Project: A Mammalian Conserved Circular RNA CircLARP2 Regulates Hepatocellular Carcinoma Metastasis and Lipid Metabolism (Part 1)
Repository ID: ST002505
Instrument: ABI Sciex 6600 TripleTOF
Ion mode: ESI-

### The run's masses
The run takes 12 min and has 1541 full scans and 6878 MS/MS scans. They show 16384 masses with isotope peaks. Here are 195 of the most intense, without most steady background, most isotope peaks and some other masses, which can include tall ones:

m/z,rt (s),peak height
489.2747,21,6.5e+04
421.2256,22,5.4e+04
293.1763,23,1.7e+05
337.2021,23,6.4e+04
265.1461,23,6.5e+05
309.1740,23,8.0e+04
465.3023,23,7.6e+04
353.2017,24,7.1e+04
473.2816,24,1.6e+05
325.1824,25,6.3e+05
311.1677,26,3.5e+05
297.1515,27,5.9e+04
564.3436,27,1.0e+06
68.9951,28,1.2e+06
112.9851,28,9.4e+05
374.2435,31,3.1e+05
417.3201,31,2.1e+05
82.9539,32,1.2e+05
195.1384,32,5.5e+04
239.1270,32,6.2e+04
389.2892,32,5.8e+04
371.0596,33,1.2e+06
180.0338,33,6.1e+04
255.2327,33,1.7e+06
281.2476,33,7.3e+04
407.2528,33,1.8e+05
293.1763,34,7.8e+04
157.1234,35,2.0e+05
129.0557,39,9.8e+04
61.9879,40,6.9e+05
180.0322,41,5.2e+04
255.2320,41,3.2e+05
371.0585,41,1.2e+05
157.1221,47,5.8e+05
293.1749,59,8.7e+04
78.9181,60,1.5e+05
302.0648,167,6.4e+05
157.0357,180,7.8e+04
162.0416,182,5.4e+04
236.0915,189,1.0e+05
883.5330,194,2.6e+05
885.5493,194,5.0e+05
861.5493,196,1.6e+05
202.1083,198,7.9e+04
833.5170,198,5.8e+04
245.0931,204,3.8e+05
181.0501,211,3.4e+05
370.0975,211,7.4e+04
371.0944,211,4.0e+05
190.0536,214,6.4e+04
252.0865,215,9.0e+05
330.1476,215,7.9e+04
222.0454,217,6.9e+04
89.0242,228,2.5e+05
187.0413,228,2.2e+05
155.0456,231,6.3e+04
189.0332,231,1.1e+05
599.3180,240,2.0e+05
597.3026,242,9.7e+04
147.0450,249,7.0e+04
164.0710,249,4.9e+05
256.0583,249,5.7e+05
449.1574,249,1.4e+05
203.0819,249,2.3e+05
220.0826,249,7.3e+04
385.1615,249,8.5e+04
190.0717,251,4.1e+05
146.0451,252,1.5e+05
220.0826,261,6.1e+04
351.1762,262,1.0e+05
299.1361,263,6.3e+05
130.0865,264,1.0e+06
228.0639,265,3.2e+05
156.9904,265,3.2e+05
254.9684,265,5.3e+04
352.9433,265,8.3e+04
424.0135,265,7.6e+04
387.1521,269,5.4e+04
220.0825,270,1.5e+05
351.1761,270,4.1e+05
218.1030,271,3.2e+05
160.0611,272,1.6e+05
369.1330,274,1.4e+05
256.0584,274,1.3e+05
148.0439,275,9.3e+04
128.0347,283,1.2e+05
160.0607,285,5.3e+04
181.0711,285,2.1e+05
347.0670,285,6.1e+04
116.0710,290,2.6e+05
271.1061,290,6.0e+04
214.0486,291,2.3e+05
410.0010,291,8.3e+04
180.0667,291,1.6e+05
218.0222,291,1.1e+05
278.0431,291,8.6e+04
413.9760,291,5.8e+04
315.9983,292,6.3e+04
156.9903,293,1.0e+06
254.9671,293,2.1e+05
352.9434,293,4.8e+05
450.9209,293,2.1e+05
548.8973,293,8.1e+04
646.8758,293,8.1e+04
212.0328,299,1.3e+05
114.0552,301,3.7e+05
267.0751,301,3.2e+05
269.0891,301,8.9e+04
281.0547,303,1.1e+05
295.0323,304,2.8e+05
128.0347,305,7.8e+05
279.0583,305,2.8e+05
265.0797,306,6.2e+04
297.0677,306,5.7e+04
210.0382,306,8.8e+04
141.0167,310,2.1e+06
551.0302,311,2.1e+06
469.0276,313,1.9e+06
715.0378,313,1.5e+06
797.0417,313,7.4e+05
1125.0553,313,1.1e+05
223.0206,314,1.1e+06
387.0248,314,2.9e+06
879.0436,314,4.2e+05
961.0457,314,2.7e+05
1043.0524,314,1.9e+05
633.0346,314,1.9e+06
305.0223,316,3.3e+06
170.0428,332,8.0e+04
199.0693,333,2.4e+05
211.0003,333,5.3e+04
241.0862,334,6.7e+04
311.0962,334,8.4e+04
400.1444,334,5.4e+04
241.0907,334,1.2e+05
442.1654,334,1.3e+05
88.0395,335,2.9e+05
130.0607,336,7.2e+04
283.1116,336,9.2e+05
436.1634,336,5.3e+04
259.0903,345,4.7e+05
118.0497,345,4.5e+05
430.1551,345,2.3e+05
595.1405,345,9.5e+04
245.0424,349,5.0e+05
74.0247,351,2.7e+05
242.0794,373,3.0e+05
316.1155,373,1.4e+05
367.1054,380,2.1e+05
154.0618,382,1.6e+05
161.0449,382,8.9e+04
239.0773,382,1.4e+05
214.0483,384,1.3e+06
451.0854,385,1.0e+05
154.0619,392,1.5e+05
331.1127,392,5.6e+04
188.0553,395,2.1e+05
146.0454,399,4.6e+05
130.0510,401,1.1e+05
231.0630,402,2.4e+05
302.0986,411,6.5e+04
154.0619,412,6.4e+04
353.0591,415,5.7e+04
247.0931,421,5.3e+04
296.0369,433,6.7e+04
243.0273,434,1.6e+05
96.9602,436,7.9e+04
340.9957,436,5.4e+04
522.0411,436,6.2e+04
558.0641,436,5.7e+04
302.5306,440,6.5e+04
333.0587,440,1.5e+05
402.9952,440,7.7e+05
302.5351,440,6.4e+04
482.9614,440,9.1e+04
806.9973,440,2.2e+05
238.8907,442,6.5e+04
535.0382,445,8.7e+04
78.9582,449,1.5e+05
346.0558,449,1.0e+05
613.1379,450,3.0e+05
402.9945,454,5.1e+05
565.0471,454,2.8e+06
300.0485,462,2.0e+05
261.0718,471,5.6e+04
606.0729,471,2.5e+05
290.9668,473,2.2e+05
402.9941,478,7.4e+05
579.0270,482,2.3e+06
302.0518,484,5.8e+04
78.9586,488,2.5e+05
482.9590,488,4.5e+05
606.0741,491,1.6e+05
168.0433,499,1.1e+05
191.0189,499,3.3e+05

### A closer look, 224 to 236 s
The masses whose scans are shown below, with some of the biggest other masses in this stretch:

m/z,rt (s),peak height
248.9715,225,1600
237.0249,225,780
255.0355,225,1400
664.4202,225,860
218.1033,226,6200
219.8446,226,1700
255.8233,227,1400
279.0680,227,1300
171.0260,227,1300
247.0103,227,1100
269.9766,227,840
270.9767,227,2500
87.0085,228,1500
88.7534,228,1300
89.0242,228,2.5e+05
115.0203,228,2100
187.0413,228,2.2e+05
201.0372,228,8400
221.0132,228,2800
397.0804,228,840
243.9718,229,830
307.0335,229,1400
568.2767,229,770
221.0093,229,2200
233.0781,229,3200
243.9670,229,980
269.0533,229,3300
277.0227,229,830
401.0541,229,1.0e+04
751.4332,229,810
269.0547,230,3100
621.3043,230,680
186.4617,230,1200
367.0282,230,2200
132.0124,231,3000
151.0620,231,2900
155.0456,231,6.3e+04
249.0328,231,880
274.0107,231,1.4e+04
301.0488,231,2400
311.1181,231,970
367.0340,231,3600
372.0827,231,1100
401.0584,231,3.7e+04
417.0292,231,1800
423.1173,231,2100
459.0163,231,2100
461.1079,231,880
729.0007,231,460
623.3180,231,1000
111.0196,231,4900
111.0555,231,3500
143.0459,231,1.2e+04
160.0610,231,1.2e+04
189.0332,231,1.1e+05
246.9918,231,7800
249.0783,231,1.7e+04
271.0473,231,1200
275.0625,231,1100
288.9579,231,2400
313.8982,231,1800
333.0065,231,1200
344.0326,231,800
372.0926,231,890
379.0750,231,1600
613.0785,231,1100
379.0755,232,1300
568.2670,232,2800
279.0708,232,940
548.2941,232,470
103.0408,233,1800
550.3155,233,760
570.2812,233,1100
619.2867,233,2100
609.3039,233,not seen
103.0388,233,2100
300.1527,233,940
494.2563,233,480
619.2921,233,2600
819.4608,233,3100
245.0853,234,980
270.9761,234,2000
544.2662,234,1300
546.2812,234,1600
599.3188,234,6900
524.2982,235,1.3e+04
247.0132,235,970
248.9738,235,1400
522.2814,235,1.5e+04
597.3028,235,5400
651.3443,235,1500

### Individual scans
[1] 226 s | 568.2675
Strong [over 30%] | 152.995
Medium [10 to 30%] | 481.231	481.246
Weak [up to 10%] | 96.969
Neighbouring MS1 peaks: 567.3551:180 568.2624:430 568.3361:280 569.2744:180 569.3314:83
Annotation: Tentatively the lipid LPS 22:6 (C28H44NO9P, [M-H]-). The spectrum may be mixed.
Peak assignments: 96.969: H2O4P-; 152.995: C3H6O5P-

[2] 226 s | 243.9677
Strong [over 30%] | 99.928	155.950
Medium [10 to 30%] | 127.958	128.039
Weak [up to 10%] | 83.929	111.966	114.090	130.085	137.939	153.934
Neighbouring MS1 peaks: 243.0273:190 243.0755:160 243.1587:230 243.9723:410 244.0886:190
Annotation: Likely inorganic or metal-containing ion.

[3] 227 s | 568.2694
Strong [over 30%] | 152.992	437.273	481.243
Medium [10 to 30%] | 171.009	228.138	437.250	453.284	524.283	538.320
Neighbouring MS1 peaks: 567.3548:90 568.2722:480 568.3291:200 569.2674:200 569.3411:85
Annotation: Tentative composition C28H43NO9P-. The spectrum may be mixed.

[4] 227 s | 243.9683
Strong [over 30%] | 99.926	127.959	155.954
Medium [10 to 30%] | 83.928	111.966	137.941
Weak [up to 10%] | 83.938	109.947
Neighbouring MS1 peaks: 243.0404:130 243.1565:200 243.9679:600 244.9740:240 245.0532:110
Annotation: Likely inorganic or metal-containing ion.

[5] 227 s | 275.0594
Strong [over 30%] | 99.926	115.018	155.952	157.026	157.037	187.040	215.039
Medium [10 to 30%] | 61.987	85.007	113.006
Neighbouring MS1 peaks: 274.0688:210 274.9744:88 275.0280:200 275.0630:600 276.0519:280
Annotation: Mass differences fit C2H4O2 to 215.039, C6H10O5 to 113.006.

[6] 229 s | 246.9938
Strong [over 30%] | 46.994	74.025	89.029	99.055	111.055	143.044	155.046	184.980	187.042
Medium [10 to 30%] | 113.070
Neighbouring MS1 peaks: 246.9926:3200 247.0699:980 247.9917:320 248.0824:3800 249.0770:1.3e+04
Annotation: Unassigned.

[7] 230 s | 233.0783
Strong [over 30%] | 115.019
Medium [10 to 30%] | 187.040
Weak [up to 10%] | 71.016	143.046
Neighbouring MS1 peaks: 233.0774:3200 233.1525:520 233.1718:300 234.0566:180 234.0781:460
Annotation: Tentative composition C8H13N2O6-. The call may need more than this one scan.

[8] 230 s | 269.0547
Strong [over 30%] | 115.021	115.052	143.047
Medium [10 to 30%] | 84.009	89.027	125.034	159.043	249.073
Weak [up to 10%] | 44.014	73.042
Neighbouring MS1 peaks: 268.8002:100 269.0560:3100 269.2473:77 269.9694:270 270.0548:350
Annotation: Fragments with one fitting formula: 84.009 C3H2NO2-, 73.042 C2H5N2O-.

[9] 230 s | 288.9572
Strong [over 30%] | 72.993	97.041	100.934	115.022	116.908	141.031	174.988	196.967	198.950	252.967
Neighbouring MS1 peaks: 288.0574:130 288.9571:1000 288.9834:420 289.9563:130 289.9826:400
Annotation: Likely inorganic or metal-containing ion.

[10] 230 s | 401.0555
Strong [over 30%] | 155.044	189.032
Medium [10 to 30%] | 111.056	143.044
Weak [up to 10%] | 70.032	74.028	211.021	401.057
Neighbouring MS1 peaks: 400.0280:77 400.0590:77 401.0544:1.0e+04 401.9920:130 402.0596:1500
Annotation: Tentative composition C12H18N4NaO6S2-. This ion alone may not settle the call.
Peak assignments: 111.056: C5H7N2O-; 143.044: C3H8N2NaO3-; 401.057: C12H18N4NaO6S2- (precursor)

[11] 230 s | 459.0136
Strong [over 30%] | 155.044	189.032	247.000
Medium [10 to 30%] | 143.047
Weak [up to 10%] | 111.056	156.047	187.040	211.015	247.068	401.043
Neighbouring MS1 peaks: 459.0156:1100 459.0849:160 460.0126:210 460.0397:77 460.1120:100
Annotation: Tentative formulas, best first: C16H15N2O10S2-, score 0.16.

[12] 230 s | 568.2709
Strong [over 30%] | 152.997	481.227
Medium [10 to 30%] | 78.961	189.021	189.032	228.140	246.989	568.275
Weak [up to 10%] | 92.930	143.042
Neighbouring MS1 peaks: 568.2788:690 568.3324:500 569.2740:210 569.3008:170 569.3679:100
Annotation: The ion is C28H43NO9P-.

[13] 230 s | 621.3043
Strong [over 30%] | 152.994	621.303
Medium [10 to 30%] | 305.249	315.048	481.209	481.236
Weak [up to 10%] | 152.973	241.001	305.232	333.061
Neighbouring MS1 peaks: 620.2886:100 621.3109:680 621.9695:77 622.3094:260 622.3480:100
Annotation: The ion is C29H50O12P-.

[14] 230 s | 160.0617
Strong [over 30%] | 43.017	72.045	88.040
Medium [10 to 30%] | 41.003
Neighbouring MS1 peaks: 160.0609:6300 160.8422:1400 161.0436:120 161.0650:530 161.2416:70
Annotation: Likely formula C6H11NO4 ([M-H]-, ion C6H10NO4-). Likely class: Carboxylic acids and derivatives.
Structure candidates for C6H11NO4 [M-H]-, most likely first: 2-(2-hydroxypropanoylamino)propanoic acid, CC(O)C(=O)NC(C)C(=O)O: 48%; not listed: 52%
Peak assignments: 41.003: C2HO- loss of C4H9NO3; 43.017: C2H3O- loss of C4H7NO3; 72.045: C3H6NO- loss of C3H4O3; 88.040: C3H6NO2- loss of C3H4O2

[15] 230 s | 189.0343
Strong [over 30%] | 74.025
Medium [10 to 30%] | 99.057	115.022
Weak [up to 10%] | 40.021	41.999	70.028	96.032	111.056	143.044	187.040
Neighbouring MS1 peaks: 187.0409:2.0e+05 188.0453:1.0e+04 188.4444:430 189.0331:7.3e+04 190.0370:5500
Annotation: Precursor ion composition C6H9N2O3S-; no structure assigned.
Peak assignments: 70.028: C3H4NO- loss of C3H5NO2S; 74.025: C2H4NO2- loss of C4H5NOS; 99.057: C4H7N2O- loss of C2H2O2S; 111.056: C5H7N2O- loss of CH2O2S; 115.022: C5H7OS- loss of CH2N2O2

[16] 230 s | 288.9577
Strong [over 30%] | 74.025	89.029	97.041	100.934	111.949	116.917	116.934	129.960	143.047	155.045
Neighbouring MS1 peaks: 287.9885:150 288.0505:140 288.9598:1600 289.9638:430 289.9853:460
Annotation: Likely inorganic or metal-containing ion.

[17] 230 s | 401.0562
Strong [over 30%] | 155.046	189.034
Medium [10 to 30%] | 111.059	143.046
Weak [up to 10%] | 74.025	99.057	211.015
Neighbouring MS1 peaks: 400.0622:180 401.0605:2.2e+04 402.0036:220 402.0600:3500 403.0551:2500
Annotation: Appears at about the same time as scan 15, and together they fit one molecule, C6H10N2O3S, as [M-H]- there and [2M+Na-2H]- here. From this scan alone: Tentative composition C23H14O5P-. May be an in-source fragment. Much of the strong signal is not assigned to this ion.

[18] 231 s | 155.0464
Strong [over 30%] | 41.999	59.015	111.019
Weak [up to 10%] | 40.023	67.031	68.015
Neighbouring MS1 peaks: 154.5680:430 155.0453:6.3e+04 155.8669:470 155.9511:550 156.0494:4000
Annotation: Tentative composition C6H7N2O3-. May be an in-source fragment.
Peak assignments: 41.999: CNO- loss of C5H7NO2; 59.015: C2H3O2- loss of C4H4N2O; 67.031: C3H3N2- loss of C3H4O3; 68.015: C3H2NO- loss of C3H5NO2; 111.019: C4H3N2O2- loss of C2H4O

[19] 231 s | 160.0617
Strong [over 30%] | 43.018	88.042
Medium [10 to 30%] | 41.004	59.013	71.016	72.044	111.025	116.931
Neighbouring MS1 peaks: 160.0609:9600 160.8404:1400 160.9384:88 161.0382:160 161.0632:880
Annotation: Likely formula C6H11NO4 ([M-H]-, ion C6H10NO4-). Likely class: Carboxylic acids and derivatives.
Structure candidates for C6H11NO4 [M-H]-, most likely first: 2-(2-hydroxypropanoylamino)propanoic acid, CC(O)C(=O)NC(C)C(=O)O: 48%; not listed: 52%
Peak assignments: 41.004: C2HO- loss of C4H9NO3; 43.018: C2H3O- loss of C4H7NO3; 59.013: C2H3O2- loss of C4H7NO2; 72.044: C3H6NO- loss of C3H4O3

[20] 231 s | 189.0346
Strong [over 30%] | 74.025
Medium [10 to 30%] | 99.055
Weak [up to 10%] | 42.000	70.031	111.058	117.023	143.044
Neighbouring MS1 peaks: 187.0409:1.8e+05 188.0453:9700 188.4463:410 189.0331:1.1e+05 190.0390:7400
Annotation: Tentative formulas, best first: C6H9N2O3S-, score 0.88. If right, neutral C6H10N2O3S, [M-H]-. Assuming C6H9N2O3S-: assigned ions: 99.055 C4H7N2O-, 74.025 C2H4NO2-, 70.031 C3H4NO-.

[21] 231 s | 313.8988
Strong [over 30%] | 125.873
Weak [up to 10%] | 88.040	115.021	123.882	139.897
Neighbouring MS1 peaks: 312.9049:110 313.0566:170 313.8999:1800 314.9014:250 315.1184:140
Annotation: Likely inorganic or metal-containing ion.

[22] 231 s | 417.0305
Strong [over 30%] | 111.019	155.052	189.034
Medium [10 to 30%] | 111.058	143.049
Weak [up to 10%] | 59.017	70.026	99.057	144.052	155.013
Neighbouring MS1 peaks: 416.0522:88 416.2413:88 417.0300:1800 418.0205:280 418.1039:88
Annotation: Fragments with one fitting formula: 111.058 C5H7N2O-, 111.019 C4H3N2O2-.

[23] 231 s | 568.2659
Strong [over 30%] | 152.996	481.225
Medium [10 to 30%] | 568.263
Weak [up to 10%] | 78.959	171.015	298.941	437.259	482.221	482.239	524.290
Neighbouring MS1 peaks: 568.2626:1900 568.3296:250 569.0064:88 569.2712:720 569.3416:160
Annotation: Tentatively the lipid LPS 22:6 (C28H44NO9P, [M-H]-). This scan alone may not settle the call.
Peak assignments: 78.959: O3P-; 152.996: C3H6O5P-; 568.263: C28H43NO9P- (precursor)

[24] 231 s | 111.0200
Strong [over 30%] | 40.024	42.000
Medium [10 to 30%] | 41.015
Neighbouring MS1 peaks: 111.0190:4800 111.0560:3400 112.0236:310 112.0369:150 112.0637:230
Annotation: Appears at about the same time as scan 18, whose fragments include this mass, so it may be a piece formed before the scan. Going by this scan only: The ion is C4H3N2O2-.
Structure candidates for C4H4N2O2 [M-H]-, most likely first: Uracil, O=c1cc[nH]c(=O)[nH]1: 36%; 4-methylidenepyrazolidine-3,5-dione, C=C1C(=O)NNC1=O: 4%; not listed: 60%
Peak assignments: 42.000: CNO- loss of C3H3NO

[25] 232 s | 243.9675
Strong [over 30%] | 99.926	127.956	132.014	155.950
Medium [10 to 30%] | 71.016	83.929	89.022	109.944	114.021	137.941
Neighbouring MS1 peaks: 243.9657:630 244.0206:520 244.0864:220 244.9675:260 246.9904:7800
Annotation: Likely inorganic or metal-containing ion. The spectrum may be mixed.

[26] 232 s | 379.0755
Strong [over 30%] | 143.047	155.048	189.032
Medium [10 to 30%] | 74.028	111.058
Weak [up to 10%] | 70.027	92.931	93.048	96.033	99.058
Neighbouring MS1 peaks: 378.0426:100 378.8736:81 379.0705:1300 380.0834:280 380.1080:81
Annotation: The ion is C12H19N4O6S2-.
Peak assignments: 93.048: C2H9N2S-; 111.058: C5H7N2O-; 143.047: C5H7N2O3-; 155.048: C3H11N2O3S-

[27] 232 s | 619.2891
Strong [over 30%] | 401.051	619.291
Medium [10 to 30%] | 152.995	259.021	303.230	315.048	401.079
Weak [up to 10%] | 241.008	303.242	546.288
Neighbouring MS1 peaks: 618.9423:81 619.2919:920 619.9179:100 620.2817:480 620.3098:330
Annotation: The ion is C27H49NaO12P-. This ion alone may not settle the call.
Peak assignments: 303.230: C18H32NaO2-; 401.079: C11H23NaO12P-; 619.291: C27H49NaO12P- (precursor)

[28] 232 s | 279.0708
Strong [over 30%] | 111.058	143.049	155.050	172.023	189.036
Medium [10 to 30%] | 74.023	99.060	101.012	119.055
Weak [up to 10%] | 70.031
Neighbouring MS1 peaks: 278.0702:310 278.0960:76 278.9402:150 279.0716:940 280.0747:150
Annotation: Fragments with one fitting formula: 111.058 C5H7N2O-, 70.031 C3H4NO-.

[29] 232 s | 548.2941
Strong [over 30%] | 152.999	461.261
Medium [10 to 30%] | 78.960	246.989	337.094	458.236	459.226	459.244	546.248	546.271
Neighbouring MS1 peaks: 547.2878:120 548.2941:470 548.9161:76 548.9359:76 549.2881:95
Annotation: Tentative composition C26H47NO9P-.

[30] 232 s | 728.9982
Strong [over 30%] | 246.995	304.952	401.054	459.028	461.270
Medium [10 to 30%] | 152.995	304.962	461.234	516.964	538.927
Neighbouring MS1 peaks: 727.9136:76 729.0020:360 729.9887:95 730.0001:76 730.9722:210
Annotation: Tentative formulas, best first: C26H18O23P-, score 0.38.

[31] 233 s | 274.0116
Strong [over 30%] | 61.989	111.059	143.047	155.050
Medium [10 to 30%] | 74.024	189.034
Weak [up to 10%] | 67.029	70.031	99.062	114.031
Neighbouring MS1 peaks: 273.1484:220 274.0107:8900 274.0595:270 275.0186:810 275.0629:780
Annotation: Fragments with one fitting formula: 74.024 C2H4NO2-, 70.031 C3H4NO-.

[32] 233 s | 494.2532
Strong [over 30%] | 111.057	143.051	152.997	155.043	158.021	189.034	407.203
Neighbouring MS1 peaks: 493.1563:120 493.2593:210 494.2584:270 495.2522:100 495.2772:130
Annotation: Likely the lipid LPS 16:1 (C22H42NO9P, [M-H]-). This scan alone may not settle the call.
Peak assignments: 143.051: C10H7O-; 152.997: C3H6O5P-

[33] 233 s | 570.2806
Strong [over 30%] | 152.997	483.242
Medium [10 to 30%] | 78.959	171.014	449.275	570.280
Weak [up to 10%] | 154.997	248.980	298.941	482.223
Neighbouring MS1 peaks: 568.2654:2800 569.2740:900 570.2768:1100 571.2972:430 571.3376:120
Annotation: Likely the lipid LPS 22:5 (C28H46NO9P, [M-H]-).
Peak assignments: 78.959: O3P-; 152.997: C3H6O5P-; 248.980: C7H6O8P-; 570.280: C28H45NO9P- (precursor)

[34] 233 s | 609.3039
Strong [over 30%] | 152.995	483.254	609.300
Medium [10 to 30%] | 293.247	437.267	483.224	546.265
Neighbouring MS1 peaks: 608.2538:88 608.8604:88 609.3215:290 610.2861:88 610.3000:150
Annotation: Tentatively the lipid LPI 19:2 (C28H51O12P, [M-H]-). This scan alone may not settle the call.
Peak assignments: 152.995: C3H6O5P-; 293.247: C19H33O2-; 437.267: C21H42O7P- loss of C7H8O5; 483.254: C25H40O7P-; 609.300: C28H50O12P- (precursor)

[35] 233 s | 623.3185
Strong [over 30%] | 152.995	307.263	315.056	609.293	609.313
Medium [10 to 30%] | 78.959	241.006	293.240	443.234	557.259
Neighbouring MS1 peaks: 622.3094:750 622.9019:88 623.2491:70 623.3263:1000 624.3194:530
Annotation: Tentatively the lipid LPI 20:2 (C29H53O12P, [M-H]-).
Peak assignments: 78.959: O3P-; 152.995: C3H6O5P-; 307.263: C20H35O2-; 443.234: C26H36O4P-

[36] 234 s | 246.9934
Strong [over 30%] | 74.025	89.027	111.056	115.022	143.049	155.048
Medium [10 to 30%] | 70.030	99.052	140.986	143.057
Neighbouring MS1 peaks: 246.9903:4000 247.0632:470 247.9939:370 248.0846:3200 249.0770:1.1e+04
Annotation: No annotation.

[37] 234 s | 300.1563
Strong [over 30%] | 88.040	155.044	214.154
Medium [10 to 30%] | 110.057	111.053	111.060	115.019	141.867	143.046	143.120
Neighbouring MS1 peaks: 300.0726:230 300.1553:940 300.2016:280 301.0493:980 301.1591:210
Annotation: Likely formula C13H23N3O5 ([M-H]-, ion C13H22N3O5-). This scan alone may not settle the call.
Structure candidates for C13H23N3O5 [M-H]-, most likely first: (Ac)2-Lys-Ala, CC(=O)NCCCCC(NC(C)=O)C(=O)NC(C)C(=O)O: 12%; not listed: 88%
Peak assignments: 88.040: C3H6NO2-; 143.046: C5H7N2O3- loss of C8H15NO2; 143.120: C7H15N2O- loss of C6H7NO4

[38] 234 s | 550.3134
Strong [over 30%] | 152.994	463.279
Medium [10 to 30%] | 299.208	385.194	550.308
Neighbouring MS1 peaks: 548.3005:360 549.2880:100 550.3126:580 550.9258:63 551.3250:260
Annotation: Tentative composition C26H49NO9P-.

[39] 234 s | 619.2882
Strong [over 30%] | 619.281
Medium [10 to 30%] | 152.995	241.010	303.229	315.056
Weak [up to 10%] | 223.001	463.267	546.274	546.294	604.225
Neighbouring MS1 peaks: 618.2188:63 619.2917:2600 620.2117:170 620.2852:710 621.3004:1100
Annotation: The ion is C27H49NaO12P-. Likely class: Glycerophospholipids. This ion alone may not settle the call.
Peak assignments: 303.229: C18H32NaO2-; 619.281: C27H49NaO12P- (precursor)

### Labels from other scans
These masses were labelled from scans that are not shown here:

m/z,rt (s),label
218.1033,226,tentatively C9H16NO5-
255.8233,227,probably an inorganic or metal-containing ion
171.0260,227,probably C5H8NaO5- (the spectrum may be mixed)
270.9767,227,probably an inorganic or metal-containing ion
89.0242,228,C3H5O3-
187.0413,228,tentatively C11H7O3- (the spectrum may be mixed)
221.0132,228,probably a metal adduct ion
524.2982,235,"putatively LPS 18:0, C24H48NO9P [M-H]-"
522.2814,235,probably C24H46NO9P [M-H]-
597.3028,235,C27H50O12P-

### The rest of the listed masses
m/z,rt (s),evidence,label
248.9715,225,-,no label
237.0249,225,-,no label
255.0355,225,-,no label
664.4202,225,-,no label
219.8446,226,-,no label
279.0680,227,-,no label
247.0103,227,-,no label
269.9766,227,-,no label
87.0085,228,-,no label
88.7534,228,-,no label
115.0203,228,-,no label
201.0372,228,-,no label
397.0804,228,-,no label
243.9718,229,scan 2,probably an inorganic or metal-containing ion
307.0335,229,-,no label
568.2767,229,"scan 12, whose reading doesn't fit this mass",no label
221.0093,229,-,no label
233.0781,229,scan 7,tentatively C8H13N2O6-
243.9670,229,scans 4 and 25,probably an inorganic or metal-containing ion
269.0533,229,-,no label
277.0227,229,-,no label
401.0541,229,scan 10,tentatively C12H18N4NaO6S2-
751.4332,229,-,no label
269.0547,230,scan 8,no label
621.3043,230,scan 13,probably C29H50O12P-
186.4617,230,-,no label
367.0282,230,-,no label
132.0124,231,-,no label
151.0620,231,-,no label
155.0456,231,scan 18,tentatively C6H7N2O3-
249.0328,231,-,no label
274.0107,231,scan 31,no label
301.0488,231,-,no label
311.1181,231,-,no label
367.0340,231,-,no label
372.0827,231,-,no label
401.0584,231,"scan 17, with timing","tentatively C23H14O5P- (the spectrum may be mixed), though it may just be [2M+Na-2H]- of the molecule that gives 189.0332 (C6H10N2O3S)"
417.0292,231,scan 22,no label
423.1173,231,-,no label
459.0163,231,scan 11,no label
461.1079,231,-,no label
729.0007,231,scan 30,no label
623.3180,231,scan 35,"tentatively LPI 20:2, C29H53O12P [M-H]-"
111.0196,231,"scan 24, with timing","C4H3N2O2-, probably an in-source fragment of the molecule that gives 155.0456 (tentatively C6H7N2O3-)"
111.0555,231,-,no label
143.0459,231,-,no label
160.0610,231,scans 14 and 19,probably C6H11NO4 [M-H]-
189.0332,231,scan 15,"C6H9N2O3S-, which with 379.0750 fits [M-H]- of C6H10N2O3S"
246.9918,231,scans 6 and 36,no label
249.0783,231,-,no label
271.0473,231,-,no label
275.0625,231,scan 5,no label
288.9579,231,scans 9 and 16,probably an inorganic or metal-containing ion
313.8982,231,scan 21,probably an inorganic or metal-containing ion
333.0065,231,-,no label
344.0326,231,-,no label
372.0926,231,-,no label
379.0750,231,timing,probably [2M-H]- of the molecule that gives 189.0332 (C6H10N2O3S)
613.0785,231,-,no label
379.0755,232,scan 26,C12H19N4O6S2-
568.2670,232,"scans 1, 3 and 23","tentatively LPS 22:6, C28H44NO9P [M-H]- (the spectrum may be mixed)"
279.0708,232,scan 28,no label
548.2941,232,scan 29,tentatively C26H47NO9P-
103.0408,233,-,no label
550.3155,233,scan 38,tentatively C26H49NO9P-
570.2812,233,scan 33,"likely LPS 22:5, C28H46NO9P [M-H]-"
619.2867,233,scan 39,probably C27H49NaO12P-
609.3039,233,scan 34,"tentatively LPI 19:2, C28H51O12P [M-H]- (not in the survey scan, so doubtful)"
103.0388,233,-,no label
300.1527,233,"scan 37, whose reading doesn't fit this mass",no label
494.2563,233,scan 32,"likely LPS 16:1, C22H42NO9P [M-H]-"
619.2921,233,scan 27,probably C27H49NaO12P-
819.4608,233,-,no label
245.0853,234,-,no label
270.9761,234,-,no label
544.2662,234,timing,probably [M+Na-2H]- of the molecule that gives 522.2814 (C24H46NO9P)
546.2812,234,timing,probably [M+Na-2H]- of the molecule that gives 524.2982 (putatively LPS 18:0)
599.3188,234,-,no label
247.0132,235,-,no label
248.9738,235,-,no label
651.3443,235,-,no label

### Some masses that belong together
- At 231 s, 2 masses probably come from one molecule, C6H10N2O3S: 189.0332 [M-H]- and 379.0750 [2M-H]-.
- At 235 s, 2 masses probably come from one molecule, putatively LPS 18:0 (C24H48NO9P): 524.2982 [M-H]- and 546.2812 [M+Na-2H]-.
- At 235 s, 2 masses probably come from one molecule, C24H46NO9P: 522.2814 [M-H]- and 544.2662 [M+Na-2H]-.